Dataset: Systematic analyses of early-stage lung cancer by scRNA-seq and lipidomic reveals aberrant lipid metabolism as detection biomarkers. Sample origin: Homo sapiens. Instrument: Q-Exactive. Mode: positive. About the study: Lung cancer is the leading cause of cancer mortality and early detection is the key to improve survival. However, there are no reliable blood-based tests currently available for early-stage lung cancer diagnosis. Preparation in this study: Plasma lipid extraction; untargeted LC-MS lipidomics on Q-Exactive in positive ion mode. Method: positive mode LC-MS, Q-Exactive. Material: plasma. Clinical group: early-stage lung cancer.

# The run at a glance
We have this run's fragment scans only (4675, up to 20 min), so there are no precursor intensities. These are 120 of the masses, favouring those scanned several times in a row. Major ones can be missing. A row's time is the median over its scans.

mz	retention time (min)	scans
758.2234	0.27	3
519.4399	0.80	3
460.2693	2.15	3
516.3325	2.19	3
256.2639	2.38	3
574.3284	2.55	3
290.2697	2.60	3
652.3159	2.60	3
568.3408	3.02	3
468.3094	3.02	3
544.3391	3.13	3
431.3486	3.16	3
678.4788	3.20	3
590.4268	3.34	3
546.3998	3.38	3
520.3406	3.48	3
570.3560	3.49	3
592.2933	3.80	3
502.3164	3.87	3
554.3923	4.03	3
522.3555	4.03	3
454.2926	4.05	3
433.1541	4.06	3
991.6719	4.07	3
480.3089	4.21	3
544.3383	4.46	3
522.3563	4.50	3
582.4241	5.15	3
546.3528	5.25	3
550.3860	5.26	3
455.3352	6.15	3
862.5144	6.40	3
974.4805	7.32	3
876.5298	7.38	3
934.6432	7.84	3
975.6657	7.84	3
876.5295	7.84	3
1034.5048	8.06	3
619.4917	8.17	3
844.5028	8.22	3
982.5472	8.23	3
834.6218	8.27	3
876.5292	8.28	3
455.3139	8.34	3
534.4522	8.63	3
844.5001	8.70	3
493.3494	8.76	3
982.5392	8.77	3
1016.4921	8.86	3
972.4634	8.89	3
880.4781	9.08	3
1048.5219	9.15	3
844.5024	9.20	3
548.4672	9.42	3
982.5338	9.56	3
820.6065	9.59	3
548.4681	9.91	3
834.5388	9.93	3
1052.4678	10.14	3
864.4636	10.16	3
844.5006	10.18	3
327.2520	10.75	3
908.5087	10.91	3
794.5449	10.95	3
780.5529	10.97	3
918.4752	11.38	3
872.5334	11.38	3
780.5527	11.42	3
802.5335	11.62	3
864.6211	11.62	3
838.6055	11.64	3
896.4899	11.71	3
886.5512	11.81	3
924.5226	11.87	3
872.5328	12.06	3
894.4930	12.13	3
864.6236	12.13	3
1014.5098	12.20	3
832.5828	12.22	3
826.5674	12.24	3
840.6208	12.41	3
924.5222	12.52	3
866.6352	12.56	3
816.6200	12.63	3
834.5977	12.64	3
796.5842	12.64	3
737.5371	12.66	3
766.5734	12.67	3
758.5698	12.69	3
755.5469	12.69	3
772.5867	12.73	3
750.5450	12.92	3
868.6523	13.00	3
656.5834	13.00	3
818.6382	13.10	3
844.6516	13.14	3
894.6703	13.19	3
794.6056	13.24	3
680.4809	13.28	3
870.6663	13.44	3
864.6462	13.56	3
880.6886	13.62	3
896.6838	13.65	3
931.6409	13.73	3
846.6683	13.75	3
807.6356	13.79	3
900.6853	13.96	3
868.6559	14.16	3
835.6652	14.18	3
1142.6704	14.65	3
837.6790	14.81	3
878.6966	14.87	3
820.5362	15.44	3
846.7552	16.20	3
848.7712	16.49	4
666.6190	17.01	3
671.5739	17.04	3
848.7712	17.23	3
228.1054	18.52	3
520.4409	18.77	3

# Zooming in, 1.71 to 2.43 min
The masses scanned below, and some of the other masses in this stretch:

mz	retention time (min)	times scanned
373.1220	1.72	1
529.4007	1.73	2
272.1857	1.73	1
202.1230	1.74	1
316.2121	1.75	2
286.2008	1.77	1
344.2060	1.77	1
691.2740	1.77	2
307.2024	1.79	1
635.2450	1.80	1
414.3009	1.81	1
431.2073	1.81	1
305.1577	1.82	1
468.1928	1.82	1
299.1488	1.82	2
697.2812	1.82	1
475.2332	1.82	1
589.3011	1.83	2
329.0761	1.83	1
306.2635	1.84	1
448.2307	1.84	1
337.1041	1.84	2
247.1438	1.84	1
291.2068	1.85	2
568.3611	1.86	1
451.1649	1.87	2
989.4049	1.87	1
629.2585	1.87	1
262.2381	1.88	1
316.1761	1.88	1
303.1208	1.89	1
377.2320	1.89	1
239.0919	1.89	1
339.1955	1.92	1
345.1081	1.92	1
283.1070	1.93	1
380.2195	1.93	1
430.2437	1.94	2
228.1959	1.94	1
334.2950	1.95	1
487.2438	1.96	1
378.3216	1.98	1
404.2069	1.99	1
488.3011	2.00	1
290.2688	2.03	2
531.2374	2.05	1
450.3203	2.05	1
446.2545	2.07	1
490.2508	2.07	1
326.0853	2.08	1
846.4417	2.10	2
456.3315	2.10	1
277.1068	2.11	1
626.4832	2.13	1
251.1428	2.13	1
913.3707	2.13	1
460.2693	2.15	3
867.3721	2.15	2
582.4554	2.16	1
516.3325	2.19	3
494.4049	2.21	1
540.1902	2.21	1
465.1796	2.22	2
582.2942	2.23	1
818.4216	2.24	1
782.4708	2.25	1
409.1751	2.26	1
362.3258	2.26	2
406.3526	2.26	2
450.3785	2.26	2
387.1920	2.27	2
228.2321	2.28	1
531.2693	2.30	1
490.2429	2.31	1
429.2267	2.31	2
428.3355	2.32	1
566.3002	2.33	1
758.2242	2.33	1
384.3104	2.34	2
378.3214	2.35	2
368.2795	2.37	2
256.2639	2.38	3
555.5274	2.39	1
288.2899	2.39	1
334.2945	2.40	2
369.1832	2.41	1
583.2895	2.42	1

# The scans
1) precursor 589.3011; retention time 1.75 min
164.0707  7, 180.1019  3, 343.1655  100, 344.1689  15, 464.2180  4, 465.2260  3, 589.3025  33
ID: [M+H]+ of C33H40N4O6; best candidate, uncertain: C=CC1=C(C)C(CC2=NC(=Cc3[nH]c(CC4NC(=O)C(C)=C4CC)c(C)c3CCC(=O)O)C(CCC(=O)O)=C2C)NC1=O. Estimated probability 0.63.
Structure candidates for C33H40N4O6 [M+H]+, most likely first:
- C=CC1=C(C)C(CC2=NC(=Cc3[nH]c(CC4NC(=O)C(C)=C4CC)c(C)c3CCC(=O)O)C(CCC(=O)O)=C2C)NC1=O, p=0.63
- something else, p=0.37
Peak formulas, by exact mass:
- 164.0707 C9H10NO2+
- 464.2180 C26H30N3O5+
- 589.3025 C33H41N4O6+ (precursor)

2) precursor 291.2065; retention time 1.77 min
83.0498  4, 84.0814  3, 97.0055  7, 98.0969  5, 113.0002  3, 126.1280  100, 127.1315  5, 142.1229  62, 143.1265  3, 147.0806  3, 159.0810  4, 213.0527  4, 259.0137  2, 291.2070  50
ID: Likely formula C17H26N2O2 ([M+H]+, ion C17H27N2O2+). Estimated probability 0.85.
Structure candidates for C17H26N2O2 [M+H]+, most likely first:
- 3-Hydroxy Ropivacaine, CCCN1CCCCC1C(=O)Nc1c(C)ccc(O)c1C, p=0.09
- CCC[N+]1([O-])CCCCC1C(=O)Nc1c(C)cccc1C (in silico), p=0.04
- something else, p=0.87
Peak formulas, by exact mass:
- 83.0498 C5H7O+
- 98.0969 C6H12N+
- 126.1280 C8H16N+
- 142.1229 C8H16NO+
- 159.0810 C11H11O+
- 291.2070 C17H27N2O2+ (precursor)

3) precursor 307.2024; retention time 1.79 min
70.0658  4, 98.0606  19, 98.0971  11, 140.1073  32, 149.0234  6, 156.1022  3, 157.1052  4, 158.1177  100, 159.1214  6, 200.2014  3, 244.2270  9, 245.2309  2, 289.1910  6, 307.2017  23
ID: Tentative composition C20H28NaO+. Another ion of the same compound would help confirm this. Some main peaks are unassigned, so the spectrum may be mixed.

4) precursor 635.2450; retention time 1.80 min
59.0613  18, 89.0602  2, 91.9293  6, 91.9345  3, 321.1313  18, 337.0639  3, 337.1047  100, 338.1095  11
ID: Likely formula C34H36N4O7 ([M+Na]+, ion C34H36N4NaO7+). Another ion of the same compound would help confirm this. Estimated probability 0.70.
Peak formulas, by exact mass:
- 59.0613 C2H7N2+

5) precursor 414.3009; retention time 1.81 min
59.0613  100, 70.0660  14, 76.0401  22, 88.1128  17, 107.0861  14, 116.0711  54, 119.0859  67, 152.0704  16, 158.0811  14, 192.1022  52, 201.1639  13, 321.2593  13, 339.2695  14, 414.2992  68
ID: The ion is C26H40NO3+. Estimated probability 0.98.
Peak formulas, by exact mass:
- 70.0660 C4H8N+
- 76.0401 C2H6NO2+
- 88.1128 C5H14N+
- 107.0861 C8H11+
- 116.0711 C5H10NO2+
- 119.0859 C9H11+
- 152.0704 C8H10NO2+
- 158.0811 C7H12NO3+
- 192.1022 C11H14NO2+
- 201.1639 C15H21+
- 321.2593 C24H33+ (C2H7NO3 lost)
- 339.2695 C24H35O+ (C2H5NO2 lost)
- 414.2992 C26H40NO3+ (precursor)

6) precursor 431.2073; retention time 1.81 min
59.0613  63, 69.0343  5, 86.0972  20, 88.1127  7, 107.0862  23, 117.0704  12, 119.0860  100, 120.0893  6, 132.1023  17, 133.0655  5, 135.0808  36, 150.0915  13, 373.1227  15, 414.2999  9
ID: Low-mass fragments fit 119.0860 C9H11+, 117.0704 C9H9+, 107.0862 C8H11+, 88.1127 C5H14N+, 86.0972 C5H12N+, 59.0613 C2H7N2+. Tentative formulas, best first: C25H27N4O3+, score 0.22. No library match.

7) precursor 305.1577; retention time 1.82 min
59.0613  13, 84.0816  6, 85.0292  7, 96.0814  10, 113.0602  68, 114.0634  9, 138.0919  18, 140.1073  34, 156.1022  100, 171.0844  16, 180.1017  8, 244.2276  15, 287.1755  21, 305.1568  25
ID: The ion is C12H26NaO7+. Another ion of the same compound would help confirm this. Some main peaks are unassigned, so the spectrum may be mixed.

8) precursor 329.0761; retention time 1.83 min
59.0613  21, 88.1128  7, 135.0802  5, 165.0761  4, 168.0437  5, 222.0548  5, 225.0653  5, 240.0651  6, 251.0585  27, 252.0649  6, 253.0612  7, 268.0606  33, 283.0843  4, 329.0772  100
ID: Tentative composition C16H13N2O6+. Estimated probability 0.52.
Structure candidates, most likely first:
- COC(=O)c1c(C)nc2c(c1-c1ccccc1[N+](=O)[O-])C(=O)OC2 as [M+H]+, p=0.23
- COC(=O)c1c(C)nc(CO)c(C(=O)O)c1-c1ccccc1[N+](=O)[O-] as [M+H-H2O]+, p=0.18
- COC(=O)c1c(C)nc2c(c1-c1cccc([N+](=O)[O-])c1)C(=O)OC2 as [M+H]+, p=0.03
- something else, p=0.56
Peak formulas, by exact mass:
- 222.0548 C14H8NO2+
- 225.0653 C13H9N2O2+
- 240.0651 C14H10NO3+ (C2H3NO3 lost)
- 268.0606 C15H10NO4+ (CH3NO2 lost)
- 329.0772 C16H13N2O6+ (precursor)

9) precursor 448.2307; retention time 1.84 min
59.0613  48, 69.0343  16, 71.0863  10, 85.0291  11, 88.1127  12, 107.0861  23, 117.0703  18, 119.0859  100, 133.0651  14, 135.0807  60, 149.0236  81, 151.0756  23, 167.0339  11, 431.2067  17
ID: Likely formula C24H30O7 ([M+NH4]+, ion C24H34NO7+). Estimated probability 0.92.
Peak formulas, by exact mass:
- 69.0343 C4H5O+
- 71.0863 C5H11+
- 85.0291 C4H5O2+
- 107.0861 C8H11+
- 117.0703 C9H9+
- 119.0859 C9H11+
- 133.0651 C9H9O+
- 135.0807 C9H11O+
- 149.0236 C8H5O3+
- 151.0756 C9H11O2+
- 167.0339 C8H7O4+
- 431.2067 C24H31O7+ (NH3 lost)

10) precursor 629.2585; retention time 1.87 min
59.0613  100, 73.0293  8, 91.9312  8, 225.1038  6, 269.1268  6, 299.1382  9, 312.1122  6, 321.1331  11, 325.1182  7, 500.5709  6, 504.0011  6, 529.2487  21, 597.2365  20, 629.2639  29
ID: Mass differences fit CH4O to 597.2365. Low-mass fragments fit 73.0293 C3H5O2+, 59.0613 C2H7N2+. Formula: undetermined. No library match.

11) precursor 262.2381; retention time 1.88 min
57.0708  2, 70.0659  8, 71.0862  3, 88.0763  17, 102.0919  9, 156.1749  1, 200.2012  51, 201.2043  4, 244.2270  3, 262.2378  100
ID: The ion is C14H32NO3+. Estimated probability 1.00. Class: Organonitrogen compounds.
Peak formulas, by exact mass:
- 70.0659 C4H8N+
- 71.0862 C5H11+
- 88.0763 C4H10NO+
- 102.0919 C5H12NO+
- 200.2012 C12H26NO+ (C2H6O2 lost)
- 244.2270 C14H30NO2+ (H2O lost)
- 262.2378 C14H32NO3+ (precursor)

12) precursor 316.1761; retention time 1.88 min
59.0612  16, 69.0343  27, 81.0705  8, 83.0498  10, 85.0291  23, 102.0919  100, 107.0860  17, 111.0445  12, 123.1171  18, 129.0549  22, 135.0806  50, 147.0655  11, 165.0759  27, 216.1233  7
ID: The ion is C15H26NO6+. Estimated probability 0.96.
Peak formulas, by exact mass:
- 69.0343 C4H5O+
- 81.0705 C6H9+
- 83.0498 C5H7O+
- 85.0291 C4H5O2+
- 107.0860 C8H11+
- 111.0445 C6H7O2+
- 123.1171 C9H15+
- 129.0549 C6H9O3+
- 135.0806 C9H11O+
- 147.0655 C6H11O4+
- 165.0759 C6H13O5+
- 216.1233 C10H18NO4+

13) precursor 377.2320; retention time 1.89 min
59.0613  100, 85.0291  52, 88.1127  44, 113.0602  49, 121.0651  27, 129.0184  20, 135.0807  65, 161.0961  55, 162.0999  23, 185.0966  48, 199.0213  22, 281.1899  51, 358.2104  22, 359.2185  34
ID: The ion is C22H33O5+. Estimated probability 0.93. Class: Steroids and steroid derivatives.
Structure candidates for C22H32O5 [M+H]+, most likely first:
- CC1CC2C(C(O)CC3(C)C2CCC3(O)C(=O)CO)C2(C)CCC(=O)C=C12, p=0.14
- CC1CC2C(C(O)CC3(C)C2CCC3(O)C(O)CO)C2(C)C=CC(=O)C=C12, p=0.13
- CC1CC2(C)C(=CC1=O)CCC1C2C(O)CC2(C)C1CCC2(O)C(=O)CO, p=0.09
- 16-Methylhydrocortisone, CC1CC2C3CCC4=CC(=O)CCC4(C)C3C(O)CC2(C)C1(O)C(=O)CO, p=0.08
- something else, p=0.56
Peak formulas, by exact mass:
- 85.0291 C4H5O2+
- 113.0602 C6H9O2+
- 121.0651 C8H9O+
- 129.0184 C5H5O4+
- 135.0807 C9H11O+
- 161.0961 C11H13O+
- 185.0966 C13H13O+
- 281.1899 C20H25O+

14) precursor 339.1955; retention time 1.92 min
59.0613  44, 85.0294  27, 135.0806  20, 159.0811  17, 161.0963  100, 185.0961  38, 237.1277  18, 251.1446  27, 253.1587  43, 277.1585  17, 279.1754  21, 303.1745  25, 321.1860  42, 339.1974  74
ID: The ion is C22H27O3+. Estimated probability 1.00.
Structure candidates, most likely first:
- methylprednisolone, CC1CC2C(C(O)CC3(C)C2CCC3(O)C(=O)CO)C2(C)C=CC(=O)C=C12 as [M+H-2H2O]+, p=0.28
- CC1=CC(=O)C=C2CCC3C(C(O)CC4(C)C3CCC4(O)C(=O)CO)C12C as [M+H-2H2O]+, p=0.14
- CC1CC2C(=CCC3(C)C2CCC3(O)C(=O)CO)C2(C)C=CC(=O)C=C12 as [M+H-H2O]+, p=0.07
- CC1CC2C(C(O)CC3(C)C2CCC32OCC2=O)C2(C)C=CC(=O)C=C12 as [M+H-H2O]+, p=0.04
- CC1=CC2(C)C(=CC1=O)CCC1C2=CCC2(C)C1CCC2(O)C(=O)CO as [M+H-H2O]+, p=0.04
- something else, p=0.43
Peak formulas, by exact mass:
- 85.0294 C4H5O2+
- 135.0806 C9H11O+
- 159.0811 C11H11O+
- 161.0963 C11H13O+
- 185.0961 C13H13O+
- 237.1277 C17H17O+
- 251.1446 C18H19O+ (C4H8O2 lost)
- 253.1587 C18H21O+ (C4H6O2 lost)
- 277.1585 C20H21O+ (C2H6O2 lost)
- 279.1754 C20H23O+ (C2H4O2 lost)
- 303.1745 C22H23O+ (2 H2O lost)
- 321.1860 C22H25O2+ (H2O lost)
- 339.1974 C22H27O3+ (precursor)

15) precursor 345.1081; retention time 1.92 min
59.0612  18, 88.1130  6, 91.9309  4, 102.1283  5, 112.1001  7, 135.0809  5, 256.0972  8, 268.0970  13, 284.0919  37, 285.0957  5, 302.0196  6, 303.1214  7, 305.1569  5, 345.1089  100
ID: Tentative composition C17H17N2O6+. Estimated probability 0.60.
Structure candidates for C17H16N2O6 [M+H]+, most likely first:
- Dehydronifedipine, COC(=O)c1c(C)nc(C)c(C(=O)OC)c1-c1ccccc1[N+](=O)[O-], p=0.47
- something else, p=0.53
Peak formulas, by exact mass:
- 59.0612 C2H7N2+
- 135.0809 C9H11O+
- 256.0972 C15H14NO3+ (C2H3NO3 lost)
- 268.0970 C16H14NO3+ (CH3NO3 lost)
- 284.0919 C16H14NO4+ (CH3NO2 lost)
- 345.1089 C17H17N2O6+ (precursor)

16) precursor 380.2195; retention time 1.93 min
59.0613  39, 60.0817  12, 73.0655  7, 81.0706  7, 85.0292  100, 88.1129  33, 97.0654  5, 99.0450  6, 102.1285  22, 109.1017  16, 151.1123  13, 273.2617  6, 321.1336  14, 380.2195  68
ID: Low-mass fragments fit 109.1017 C8H13+, 102.1285 C6H16N+, 88.1129 C5H14N+, 85.0292 C4H5O2+, 81.0706 C6H9+, 60.0817 C3H10N+, 59.0613 C2H7N2+. Formula: undetermined. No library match.

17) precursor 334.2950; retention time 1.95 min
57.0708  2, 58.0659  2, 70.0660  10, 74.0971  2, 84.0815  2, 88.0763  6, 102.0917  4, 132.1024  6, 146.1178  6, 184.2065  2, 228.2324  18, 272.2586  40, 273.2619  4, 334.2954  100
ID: The ion is C18H40NO4+. Estimated probability 0.97.
Peak formulas, by exact mass:
- 57.0708 C4H9+
- 58.0659 C3H8N+
- 70.0660 C4H8N+
- 74.0971 C4H12N+
- 84.0815 C5H10N+
- 88.0763 C4H10NO+
- 102.0917 C5H12NO+
- 132.1024 C6H14NO2+
- 146.1178 C7H16NO2+
- 184.2065 C12H26N+
- 228.2324 C14H30NO+
- 272.2586 C16H34NO2+ (C2H6O2 lost)
- 334.2954 C18H40NO4+ (precursor)

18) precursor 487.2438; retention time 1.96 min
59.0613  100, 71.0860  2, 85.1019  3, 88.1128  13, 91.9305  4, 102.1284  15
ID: Tentative composition C26H40KO6+. Another ion of the same compound would help confirm this. Some main peaks are unassigned, so the spectrum may be mixed.

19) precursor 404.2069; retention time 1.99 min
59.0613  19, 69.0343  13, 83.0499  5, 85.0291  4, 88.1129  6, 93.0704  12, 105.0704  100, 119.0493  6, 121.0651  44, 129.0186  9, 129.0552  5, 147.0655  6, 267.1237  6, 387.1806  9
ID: The ion is C22H30NO6+. Estimated probability 1.00.
Peak formulas, by exact mass:
- 69.0343 C4H5O+
- 83.0499 C5H7O+
- 85.0291 C4H5O2+
- 93.0704 C7H9+
- 105.0704 C8H9+
- 119.0493 C8H7O+
- 121.0651 C8H9O+
- 129.0186 C5H5O4+
- 129.0552 C6H9O3+
- 147.0655 C6H11O4+
- 267.1237 C14H19O5+
- 387.1806 C22H27O6+ (NH3 lost)

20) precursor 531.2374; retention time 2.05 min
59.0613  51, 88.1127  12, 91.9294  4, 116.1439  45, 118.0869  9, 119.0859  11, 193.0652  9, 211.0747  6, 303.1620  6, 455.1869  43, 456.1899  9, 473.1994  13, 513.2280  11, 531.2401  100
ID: Likely formula C33H30N4O3 ([M+H]+, ion C33H31N4O3+). Estimated probability 0.76.
Structure candidates for C33H30N4O3 [M+H]+, most likely first:
- CCC(O)c1nc2c(C)cc(-c3nc4ccccc4n3C)cc2n1Cc1ccc(-c2ccccc2C(=O)O)cc1 (in silico), p=0.12
- CCC(O)c1nc2cc(-c3nc4ccccc4n3C)cc(C)c2n1Cc1ccc(-c2ccccc2C(=O)O)cc1 (in silico), p=0.05
- something else, p=0.83
Peak formulas, by exact mass:
- 59.0613 C2H7N2+
- 88.1127 C5H14N+
- 116.1439 C7H18N+
- 118.0869 C5H12NO2+
- 119.0859 C9H11+
- 193.0652 C14H9O+
- 303.1620 C19H19N4+
- 455.1869 C30H23N4O+ (C3H8O2 lost)
- 473.1994 C30H25N4O2+ (C3H6O lost)
- 513.2280 C33H29N4O2+ (H2O lost)
- 531.2401 C33H31N4O3+ (precursor)

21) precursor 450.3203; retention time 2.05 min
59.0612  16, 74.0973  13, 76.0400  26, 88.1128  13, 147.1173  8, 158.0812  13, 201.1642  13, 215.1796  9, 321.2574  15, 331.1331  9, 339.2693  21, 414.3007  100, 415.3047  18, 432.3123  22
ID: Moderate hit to Glycoursodeoxycholic acid, CC(CCC(=O)NCC(=O)O)C1CCC2C3C(O)CC4CC(O)CCC4(C)C3CCC12C; C26H43NO5 as [M+H]+. The formula is firmer than the structure. Ambiguous: glycodeoxycholic acid (CC(CCC(=O)NCC(=O)O)C1CCC2C3CCC4CC(O)CCC4(C)C3CC(O)C12C) fits too.
Peak formulas, by exact mass:
- 76.0400 C2H6NO2+
- 147.1173 C11H15+
- 158.0812 C7H12NO3+
- 201.1642 C15H21+
- 215.1796 C16H23+
- 321.2574 C24H33+
- 339.2693 C24H35O+
- 414.3007 C26H40NO3+ (2 H2O lost)
- 432.3123 C26H42NO4+ (H2O lost)

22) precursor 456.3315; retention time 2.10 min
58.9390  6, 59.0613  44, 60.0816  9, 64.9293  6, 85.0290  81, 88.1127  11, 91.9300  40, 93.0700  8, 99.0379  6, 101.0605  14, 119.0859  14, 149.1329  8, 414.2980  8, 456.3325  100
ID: CAR 18:2;O2, C25H45NO6, [M+H]+; acylcarnitine by its class-specific fragments.
Peak formulas, by exact mass:
- 60.0816 C3H10N+
- 85.0290 C4H5O2+
- 88.1127 C5H14N+
- 93.0700 C7H9+
- 101.0605 C5H9O2+
- 119.0859 C9H11+
- 149.1329 C11H17+
- 456.3325 C25H46NO6+ (precursor)

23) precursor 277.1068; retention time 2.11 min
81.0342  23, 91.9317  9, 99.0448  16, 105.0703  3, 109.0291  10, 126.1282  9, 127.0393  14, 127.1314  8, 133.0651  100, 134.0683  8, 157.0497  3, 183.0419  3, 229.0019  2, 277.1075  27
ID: The ion is C15H17O5+. Estimated probability 0.99.
Peak formulas, by exact mass:
- 81.0342 C5H5O+
- 99.0448 C5H7O2+
- 109.0291 C6H5O2+
- 127.0393 C6H7O3+
- 133.0651 C9H9O+
- 277.1075 C15H17O5+ (precursor)

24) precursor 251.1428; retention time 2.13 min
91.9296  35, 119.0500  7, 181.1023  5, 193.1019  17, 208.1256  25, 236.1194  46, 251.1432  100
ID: The ion is C18H19O+. Estimated probability 0.98.
Peak formulas, by exact mass:
- 119.0500 C8H7O+
- 181.1023 C14H13+ (C4H6O lost)
- 193.1019 C15H13+ (C3H6O lost)
- 251.1432 C18H19O+ (precursor)

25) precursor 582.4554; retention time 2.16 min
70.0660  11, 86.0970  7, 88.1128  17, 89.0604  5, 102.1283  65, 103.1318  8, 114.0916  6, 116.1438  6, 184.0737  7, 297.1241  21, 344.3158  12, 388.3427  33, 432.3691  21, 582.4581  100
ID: Low-mass fragments fit 116.1438 C7H18N+, 102.1283 C6H16N+, 89.0604 C4H9O2+, 88.1128 C5H14N+, 86.0970 C5H12N+, 70.0660 C4H8N+. Formula: undetermined. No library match.

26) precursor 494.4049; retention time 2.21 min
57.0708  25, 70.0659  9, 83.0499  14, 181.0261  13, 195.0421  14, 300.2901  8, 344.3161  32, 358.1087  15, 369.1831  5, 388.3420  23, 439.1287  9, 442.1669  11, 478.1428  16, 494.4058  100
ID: Likely formula C26H55NO7 ([M+H]+, ion C26H56NO7+). Estimated probability 0.92.
Structure candidates for C26H55NO7 [M+H]+, most likely first:
- CCCCCCCCCCCCN(CCOCCOCCO)CCOCCOCCOCCO (in silico), p=0.17
- something else, p=0.83
Peak formulas, by exact mass:
- 57.0708 C4H9+
- 70.0659 C4H8N+
- 83.0499 C5H7O+
- 300.2901 C18H38NO2+
- 344.3161 C20H42NO3+
- 388.3420 C22H46NO4+
- 494.4058 C26H56NO7+ (precursor)

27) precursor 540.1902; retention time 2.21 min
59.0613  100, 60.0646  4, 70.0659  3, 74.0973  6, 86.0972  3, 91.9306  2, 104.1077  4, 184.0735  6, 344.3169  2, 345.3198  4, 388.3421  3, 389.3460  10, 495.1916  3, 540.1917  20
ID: Low-mass fragments fit 74.0973 C4H12N+, 59.0613 C2H7N2+. Formula: undetermined. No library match.

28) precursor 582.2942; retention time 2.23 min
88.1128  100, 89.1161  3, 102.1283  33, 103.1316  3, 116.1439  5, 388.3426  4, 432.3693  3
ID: Low-mass fragments fit 116.1439 C7H18N+, 102.1283 C6H16N+, 88.1128 C5H14N+. Formula: undetermined. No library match.

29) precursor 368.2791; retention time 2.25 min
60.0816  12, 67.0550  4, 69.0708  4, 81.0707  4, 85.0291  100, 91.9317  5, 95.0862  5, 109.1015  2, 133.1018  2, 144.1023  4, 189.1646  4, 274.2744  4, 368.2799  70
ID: The ion is C21H38NO4+. Estimated probability 0.99.
Peak formulas, by exact mass:
- 60.0816 C3H10N+
- 81.0707 C6H9+
- 85.0291 C4H5O2+
- 95.0862 C7H11+
- 144.1023 C7H14NO2+
- 189.1646 C14H21+
- 368.2799 C21H38NO4+ (precursor)

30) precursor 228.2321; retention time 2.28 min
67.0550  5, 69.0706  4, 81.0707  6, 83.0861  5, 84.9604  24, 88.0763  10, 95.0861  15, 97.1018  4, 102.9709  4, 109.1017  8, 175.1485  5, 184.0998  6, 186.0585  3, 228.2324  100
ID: Likely formula C14H29NO ([M+H]+, ion C14H30NO+). Estimated probability 0.84.
Structure candidates for C14H29NO [M+H]+, most likely first:
- Tetradecanamide, CCCCCCCCCCCCCC(N)=O, p=0.11
- N-dodecylacetamide, CCCCCCCCCCCCNC(C)=O, p=0.03
- something else, p=0.86
Peak formulas, by exact mass:
- 67.0550 C5H7+
- 69.0706 C5H9+
- 81.0707 C6H9+
- 83.0861 C6H11+
- 88.0763 C4H10NO+
- 95.0861 C7H11+
- 97.1018 C7H13+
- 109.1017 C8H13+
- 228.2324 C14H30NO+ (precursor)

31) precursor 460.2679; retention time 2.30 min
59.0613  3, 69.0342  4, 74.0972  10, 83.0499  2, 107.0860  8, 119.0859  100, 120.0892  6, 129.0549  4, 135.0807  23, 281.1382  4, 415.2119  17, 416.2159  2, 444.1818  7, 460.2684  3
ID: Mass differences fit C2H7N to 415.2119. Low-mass fragments fit 119.0859 C9H11+, 107.0860 C8H11+, 74.0972 C4H12N+. Formula: undetermined. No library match.

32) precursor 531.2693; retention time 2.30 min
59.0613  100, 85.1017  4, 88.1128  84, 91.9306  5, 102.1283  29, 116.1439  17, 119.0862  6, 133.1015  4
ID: Low-mass fragments fit 119.0862 C9H11+, 116.1439 C7H18N+, 102.1283 C6H16N+, 88.1128 C5H14N+, 59.0613 C2H7N2+. Formula: undetermined. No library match.

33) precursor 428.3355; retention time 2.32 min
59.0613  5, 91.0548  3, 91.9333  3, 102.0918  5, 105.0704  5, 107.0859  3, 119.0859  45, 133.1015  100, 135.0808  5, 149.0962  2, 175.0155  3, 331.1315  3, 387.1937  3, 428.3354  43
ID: Low-mass fragments fit 133.1015 C10H13+, 119.0859 C9H11+. Tentative formulas, best first: C24H46NO5+, score 0.47. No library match.

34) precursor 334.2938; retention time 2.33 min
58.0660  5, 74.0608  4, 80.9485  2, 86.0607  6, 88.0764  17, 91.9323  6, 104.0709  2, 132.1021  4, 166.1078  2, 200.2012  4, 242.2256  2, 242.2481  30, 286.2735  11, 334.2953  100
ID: The ion is C18H40NO4+. Estimated probability 0.97. Class: Organonitrogen compounds.
Peak formulas, by exact mass:
- 58.0660 C3H8N+
- 74.0608 C3H8NO+
- 86.0607 C4H8NO+
- 88.0764 C4H10NO+
- 104.0709 C4H10NO2+
- 132.1021 C6H14NO2+
- 166.1078 C6H16NO4+
- 200.2012 C12H26NO+
- 242.2481 C15H32NO+ (C3H8O3 lost)
- 286.2735 C17H36NO2+ (CH4O2 lost)
- 334.2953 C18H40NO4+ (precursor)

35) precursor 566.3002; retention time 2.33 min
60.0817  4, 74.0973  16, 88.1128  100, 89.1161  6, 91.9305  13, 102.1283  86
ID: Low-mass fragments fit 102.1283 C6H16N+, 88.1128 C5H14N+, 74.0973 C4H12N+. Formula: undetermined. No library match.

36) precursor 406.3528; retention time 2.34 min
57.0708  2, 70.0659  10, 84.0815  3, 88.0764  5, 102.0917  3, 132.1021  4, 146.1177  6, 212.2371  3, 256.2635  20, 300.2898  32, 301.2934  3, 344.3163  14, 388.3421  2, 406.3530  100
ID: The ion is C22H48NO5+. Estimated probability 0.98. Class: Organonitrogen compounds.
Peak formulas, by exact mass:
- 57.0708 C4H9+
- 70.0659 C4H8N+
- 84.0815 C5H10N+
- 88.0764 C4H10NO+
- 102.0917 C5H12NO+
- 132.1021 C6H14NO2+
- 146.1177 C7H16NO2+
- 212.2371 C14H30N+
- 256.2635 C16H34NO+
- 300.2898 C18H38NO2+
- 344.3163 C20H42NO3+ (C2H6O2 lost)
- 388.3421 C22H46NO4+ (H2O lost)
- 406.3530 C22H48NO5+ (precursor)

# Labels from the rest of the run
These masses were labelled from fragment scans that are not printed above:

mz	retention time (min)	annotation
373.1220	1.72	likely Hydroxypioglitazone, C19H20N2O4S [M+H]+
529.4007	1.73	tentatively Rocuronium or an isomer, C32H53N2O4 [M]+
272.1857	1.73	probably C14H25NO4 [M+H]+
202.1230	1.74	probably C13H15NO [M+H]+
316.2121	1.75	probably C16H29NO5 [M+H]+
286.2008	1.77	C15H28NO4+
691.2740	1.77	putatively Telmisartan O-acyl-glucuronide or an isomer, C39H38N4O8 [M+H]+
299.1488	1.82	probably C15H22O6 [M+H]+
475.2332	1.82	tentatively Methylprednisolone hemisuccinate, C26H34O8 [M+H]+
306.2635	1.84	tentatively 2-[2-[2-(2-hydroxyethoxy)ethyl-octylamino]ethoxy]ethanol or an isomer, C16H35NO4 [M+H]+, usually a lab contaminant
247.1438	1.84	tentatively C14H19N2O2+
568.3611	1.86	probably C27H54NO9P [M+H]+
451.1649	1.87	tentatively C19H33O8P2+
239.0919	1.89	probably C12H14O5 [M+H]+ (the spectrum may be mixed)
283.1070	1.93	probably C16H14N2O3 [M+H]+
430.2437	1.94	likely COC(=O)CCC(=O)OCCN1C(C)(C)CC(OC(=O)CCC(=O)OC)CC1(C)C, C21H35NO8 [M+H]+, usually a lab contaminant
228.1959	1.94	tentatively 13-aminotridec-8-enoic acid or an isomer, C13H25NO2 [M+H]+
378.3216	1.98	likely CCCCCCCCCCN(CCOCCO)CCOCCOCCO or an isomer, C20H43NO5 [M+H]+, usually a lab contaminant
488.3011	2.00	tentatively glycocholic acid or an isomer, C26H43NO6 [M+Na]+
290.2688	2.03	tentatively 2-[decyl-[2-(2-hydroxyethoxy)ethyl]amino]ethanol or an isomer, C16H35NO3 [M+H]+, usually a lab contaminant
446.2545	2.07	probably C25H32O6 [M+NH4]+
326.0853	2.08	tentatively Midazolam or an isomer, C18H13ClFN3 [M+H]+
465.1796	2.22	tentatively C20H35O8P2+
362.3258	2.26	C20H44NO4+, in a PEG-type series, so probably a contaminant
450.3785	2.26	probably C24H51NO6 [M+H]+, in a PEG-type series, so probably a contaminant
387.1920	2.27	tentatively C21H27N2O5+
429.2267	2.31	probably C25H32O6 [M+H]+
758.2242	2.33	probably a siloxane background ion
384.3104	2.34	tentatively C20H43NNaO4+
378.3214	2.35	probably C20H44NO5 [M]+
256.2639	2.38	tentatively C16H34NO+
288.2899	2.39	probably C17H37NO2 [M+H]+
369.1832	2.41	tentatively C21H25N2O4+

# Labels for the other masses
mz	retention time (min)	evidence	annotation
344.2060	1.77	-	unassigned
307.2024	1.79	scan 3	tentatively C20H28NaO+ (the spectrum may be mixed)
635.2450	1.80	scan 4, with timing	probably C34H36N4O7 [M+Na]+, though it may just be [2M+K]+ of the molecule that gives 299.1488 (C15H22O6)
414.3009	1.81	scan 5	C26H40NO3+
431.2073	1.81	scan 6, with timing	probably [M+H]+ of the molecule that gives 448.2307 (C24H30O7)
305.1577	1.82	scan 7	probably C12H26NaO7+ (the spectrum may be mixed)
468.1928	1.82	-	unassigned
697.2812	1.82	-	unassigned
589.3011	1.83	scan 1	tentatively C=CC1=C(C)C(CC2=NC(=Cc3[nH]c(CC4NC(=O)C(C)=C4CC)c(C)c3CCC(=O)O)C(CCC(=O)O)=C2C)NC1=O, C33H40N4O6 [M+H]+
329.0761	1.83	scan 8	tentatively C16H13N2O6+
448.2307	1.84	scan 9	probably C24H30O7 [M+NH4]+
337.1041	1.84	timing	probably [M+K]+ of the molecule that gives 299.1488 (C15H22O6)
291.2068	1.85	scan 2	probably C17H26N2O2 [M+H]+
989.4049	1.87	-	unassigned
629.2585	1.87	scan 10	unassigned
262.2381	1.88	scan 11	C14H32NO3+
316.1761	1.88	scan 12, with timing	probably [M+NH4]+ of the molecule that gives 299.1488 (C15H22O6)
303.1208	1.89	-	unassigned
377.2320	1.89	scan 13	C22H33O5+
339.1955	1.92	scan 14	C22H27O3+
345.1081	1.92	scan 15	tentatively C17H17N2O6+
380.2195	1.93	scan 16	unassigned
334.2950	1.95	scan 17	C18H40NO4+
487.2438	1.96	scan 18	tentatively C26H40KO6+ (the spectrum may be mixed)
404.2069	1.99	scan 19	C22H30NO6+
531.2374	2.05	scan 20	probably C33H30N4O3 [M+H]+
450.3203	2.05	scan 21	tentatively Glycoursodeoxycholic acid or an isomer, C26H43NO5 [M+H]+
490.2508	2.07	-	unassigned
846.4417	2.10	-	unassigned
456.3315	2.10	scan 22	CAR 18:2;O2, C25H45NO6 [M+H]+
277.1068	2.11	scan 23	C15H17O5+
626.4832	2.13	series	likely an ethoxylated polymer, one of a series 44.026 Da apart in neutral mass
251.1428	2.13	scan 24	C18H19O+
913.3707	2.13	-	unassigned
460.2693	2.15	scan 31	unassigned
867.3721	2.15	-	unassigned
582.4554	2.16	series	likely an ethoxylated polymer, one of a series 44.026 Da apart in neutral mass
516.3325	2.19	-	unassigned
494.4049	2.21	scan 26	probably C26H55NO7 [M+H]+, in a PEG-type series, so probably a contaminant
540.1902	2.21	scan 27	unassigned
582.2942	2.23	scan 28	unassigned
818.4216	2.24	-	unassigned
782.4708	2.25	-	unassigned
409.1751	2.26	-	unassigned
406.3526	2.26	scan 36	C22H48NO5+, in a PEG-type series, so probably a contaminant
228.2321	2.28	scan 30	probably C14H29NO [M+H]+
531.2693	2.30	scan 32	unassigned
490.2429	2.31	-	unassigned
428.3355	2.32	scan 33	unassigned
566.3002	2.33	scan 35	unassigned
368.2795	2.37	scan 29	C21H38NO4+
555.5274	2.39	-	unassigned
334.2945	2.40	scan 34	C18H40NO4+
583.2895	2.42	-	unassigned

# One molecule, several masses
- At 1.82 min, 3 masses probably come from one molecule, C15H22O6: 299.1488 [M+H]+, 316.1761 [M+NH4]+ and 337.1041 [M+K]+.
- At 1.84 min, 2 masses probably come from one molecule, C24H30O7: 448.2307 [M+NH4]+ and 431.2073 [M+H]+.